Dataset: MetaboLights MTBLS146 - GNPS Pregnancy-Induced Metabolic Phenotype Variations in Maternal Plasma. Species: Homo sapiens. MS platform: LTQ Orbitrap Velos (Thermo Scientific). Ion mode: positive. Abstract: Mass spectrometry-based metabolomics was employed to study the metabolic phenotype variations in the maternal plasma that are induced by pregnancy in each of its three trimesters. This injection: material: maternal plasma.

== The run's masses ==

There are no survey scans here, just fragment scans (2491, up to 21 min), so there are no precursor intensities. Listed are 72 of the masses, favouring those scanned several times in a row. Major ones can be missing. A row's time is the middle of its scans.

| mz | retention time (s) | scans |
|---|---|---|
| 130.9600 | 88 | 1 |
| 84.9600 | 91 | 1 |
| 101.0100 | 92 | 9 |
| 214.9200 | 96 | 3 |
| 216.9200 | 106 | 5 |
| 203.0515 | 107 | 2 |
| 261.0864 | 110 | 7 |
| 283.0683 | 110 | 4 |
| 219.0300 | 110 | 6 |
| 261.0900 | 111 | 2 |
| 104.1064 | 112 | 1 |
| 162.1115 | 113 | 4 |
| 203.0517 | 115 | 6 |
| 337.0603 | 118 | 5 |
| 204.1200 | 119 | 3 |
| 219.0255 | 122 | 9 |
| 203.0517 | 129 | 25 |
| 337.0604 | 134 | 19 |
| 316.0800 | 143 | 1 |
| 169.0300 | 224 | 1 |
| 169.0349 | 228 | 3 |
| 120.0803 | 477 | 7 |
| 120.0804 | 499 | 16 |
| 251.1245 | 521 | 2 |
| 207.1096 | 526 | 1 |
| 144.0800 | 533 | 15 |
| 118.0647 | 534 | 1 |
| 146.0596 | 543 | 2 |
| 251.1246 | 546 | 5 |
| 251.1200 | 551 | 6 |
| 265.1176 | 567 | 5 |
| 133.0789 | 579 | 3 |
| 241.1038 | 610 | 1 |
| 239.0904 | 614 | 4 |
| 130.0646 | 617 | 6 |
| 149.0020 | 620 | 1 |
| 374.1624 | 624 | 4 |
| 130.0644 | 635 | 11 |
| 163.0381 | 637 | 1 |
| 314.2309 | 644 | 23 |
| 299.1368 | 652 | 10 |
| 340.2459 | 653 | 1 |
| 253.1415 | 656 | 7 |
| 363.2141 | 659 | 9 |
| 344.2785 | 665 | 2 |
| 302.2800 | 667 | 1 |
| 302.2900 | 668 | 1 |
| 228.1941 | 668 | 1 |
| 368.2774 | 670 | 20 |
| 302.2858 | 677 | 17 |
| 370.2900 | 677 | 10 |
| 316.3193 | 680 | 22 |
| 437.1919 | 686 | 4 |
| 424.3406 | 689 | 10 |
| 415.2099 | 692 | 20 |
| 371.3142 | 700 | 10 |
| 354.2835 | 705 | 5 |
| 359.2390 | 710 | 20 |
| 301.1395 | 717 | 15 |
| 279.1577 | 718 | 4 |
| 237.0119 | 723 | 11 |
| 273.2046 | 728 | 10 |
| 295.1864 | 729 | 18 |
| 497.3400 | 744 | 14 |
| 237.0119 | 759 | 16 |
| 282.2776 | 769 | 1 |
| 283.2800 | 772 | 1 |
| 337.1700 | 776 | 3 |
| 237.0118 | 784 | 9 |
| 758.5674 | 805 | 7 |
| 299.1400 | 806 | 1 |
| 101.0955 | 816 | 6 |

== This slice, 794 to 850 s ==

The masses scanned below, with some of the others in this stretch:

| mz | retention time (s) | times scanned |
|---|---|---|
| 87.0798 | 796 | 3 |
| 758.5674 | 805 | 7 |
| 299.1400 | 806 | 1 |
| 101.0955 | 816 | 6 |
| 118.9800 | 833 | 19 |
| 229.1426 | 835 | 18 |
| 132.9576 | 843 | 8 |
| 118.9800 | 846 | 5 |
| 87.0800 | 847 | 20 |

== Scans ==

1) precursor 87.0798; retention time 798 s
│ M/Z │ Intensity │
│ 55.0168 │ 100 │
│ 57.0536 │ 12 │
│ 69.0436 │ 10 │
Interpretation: Tentative composition C5H11O+. A better scan would help confirm this. Some main peaks are unassigned, so the spectrum may be mixed.

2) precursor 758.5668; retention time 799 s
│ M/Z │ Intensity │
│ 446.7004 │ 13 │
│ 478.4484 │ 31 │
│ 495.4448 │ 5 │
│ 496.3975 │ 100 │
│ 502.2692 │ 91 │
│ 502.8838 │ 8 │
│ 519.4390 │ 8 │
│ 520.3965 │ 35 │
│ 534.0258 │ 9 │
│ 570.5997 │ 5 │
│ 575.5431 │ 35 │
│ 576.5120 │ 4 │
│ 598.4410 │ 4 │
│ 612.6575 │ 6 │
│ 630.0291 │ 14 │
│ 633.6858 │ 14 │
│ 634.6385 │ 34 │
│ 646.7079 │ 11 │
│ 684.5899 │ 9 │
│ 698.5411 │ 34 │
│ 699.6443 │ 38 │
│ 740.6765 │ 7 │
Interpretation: Likely the lipid PC 34:2 (C42H80NO8P, [M+H]+). A better scan would help confirm this. (p = 0.87).
Peaks:
- 495.4448 C31H59O4+
- 496.3975 C29H54NO5+
- 519.4390 C33H59O4+
- 570.5997 C40H76N+
- 575.5431 C38H71O3+
- 598.4410 C30H65NO8P+

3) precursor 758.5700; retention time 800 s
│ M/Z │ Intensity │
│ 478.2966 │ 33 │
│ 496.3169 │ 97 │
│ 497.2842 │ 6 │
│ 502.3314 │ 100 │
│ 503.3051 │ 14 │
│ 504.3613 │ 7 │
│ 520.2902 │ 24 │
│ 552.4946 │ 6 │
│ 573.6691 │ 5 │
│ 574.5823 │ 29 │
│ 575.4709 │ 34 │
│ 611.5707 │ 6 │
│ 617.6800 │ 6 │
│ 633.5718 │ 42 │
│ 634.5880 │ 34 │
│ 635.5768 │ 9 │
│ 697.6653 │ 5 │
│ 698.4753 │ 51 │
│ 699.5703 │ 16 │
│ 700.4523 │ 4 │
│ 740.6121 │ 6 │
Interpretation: The ion is C42H81NO8P+. A better scan would help confirm this. (p = 0.94).
Peaks:
- 478.2966 C23H45NO7P+
- 502.3314 C26H49NO6P+
- 575.4709 C36H63O5+

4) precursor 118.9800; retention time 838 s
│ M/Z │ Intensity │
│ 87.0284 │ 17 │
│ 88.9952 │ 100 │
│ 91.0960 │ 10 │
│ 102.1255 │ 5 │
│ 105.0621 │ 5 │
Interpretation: Likely inorganic or metal-containing ion. A better scan would help confirm this. (p = 0.78)

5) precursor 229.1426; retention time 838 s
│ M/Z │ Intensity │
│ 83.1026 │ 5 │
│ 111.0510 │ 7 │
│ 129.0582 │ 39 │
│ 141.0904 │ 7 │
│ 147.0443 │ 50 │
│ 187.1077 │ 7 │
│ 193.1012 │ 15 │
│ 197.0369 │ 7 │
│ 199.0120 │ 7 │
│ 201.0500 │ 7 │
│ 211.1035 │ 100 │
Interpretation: Tentative composition C12H21O4+. A better scan would help confirm this. Some main peaks are unassigned, so the spectrum may be mixed.

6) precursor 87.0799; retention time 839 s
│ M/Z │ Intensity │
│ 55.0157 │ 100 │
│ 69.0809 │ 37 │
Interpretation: Tentative composition C5H11O+. A better scan would help confirm this. Some main peaks are unassigned, so the spectrum may be mixed.

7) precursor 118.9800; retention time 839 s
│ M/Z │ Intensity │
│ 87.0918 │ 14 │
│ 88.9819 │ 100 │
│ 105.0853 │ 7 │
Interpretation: Likely inorganic or metal-containing ion. A better scan would help confirm this. (p = 0.78)

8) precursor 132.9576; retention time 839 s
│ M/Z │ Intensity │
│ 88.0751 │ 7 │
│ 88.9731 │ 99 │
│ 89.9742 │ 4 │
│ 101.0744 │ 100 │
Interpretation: Likely inorganic or metal-containing ion. A better scan would help confirm this. (p = 0.69)

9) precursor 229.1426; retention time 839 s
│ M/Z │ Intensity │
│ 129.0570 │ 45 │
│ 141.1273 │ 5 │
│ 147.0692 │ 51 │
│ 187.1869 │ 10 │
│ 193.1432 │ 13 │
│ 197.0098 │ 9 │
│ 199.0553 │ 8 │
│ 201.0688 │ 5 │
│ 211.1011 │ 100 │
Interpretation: The ion is C12H21O4+. A better scan would help confirm this. Some main peaks are unassigned, so the spectrum may be mixed.

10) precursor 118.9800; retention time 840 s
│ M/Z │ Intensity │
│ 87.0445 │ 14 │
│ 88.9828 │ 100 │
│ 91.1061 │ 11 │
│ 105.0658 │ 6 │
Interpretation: Likely inorganic or metal-containing ion. A better scan would help confirm this. (p = 0.78)

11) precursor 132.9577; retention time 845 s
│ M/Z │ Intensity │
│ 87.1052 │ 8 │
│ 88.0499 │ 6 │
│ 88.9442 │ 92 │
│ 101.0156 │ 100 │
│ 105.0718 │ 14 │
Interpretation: Likely inorganic or metal-containing ion. A better scan would help confirm this. (p = 0.76)

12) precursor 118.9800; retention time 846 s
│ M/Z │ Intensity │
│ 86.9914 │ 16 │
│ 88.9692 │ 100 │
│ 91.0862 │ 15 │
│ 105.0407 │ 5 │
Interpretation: Likely inorganic or metal-containing ion. A better scan would help confirm this. (p = 0.78)

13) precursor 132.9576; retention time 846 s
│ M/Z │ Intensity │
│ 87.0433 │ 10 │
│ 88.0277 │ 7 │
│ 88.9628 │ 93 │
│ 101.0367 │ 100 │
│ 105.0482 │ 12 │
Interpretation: Likely inorganic or metal-containing ion. A better scan would help confirm this. (p = 0.75)

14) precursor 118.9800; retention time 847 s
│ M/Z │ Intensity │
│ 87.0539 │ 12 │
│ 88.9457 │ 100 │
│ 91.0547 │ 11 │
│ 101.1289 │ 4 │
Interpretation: Likely inorganic or metal-containing ion. A better scan would help confirm this. (p = 0.78)

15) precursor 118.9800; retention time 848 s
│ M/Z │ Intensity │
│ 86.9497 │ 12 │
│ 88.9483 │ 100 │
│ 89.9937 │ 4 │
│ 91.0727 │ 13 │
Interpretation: Likely inorganic or metal-containing ion. A better scan would help confirm this. (p = 0.78)

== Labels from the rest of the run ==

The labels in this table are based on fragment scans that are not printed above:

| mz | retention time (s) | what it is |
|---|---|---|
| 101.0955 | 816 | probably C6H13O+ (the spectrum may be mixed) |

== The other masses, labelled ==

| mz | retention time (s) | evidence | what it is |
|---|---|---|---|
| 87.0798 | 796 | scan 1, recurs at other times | tentatively C5H11O+ (the spectrum may be mixed) (perhaps background, or a peak's tail) |
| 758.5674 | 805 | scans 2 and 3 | likely PC 34:2, C42H80NO8P [M+H]+ |
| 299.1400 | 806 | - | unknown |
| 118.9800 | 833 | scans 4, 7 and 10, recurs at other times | probably an inorganic or metal-containing ion (perhaps background, or a peak's tail) |
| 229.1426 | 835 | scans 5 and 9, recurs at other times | tentatively C12H21O4+ (the spectrum may be mixed) (perhaps background, or a peak's tail) |
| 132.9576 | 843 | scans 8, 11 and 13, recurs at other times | probably an inorganic or metal-containing ion (perhaps background, or a peak's tail) |
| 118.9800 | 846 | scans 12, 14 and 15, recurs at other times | probably an inorganic or metal-containing ion (perhaps background, or a peak's tail) |
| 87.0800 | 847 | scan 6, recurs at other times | tentatively C5H11O+ (the spectrum may be mixed) (perhaps background, or a peak's tail) |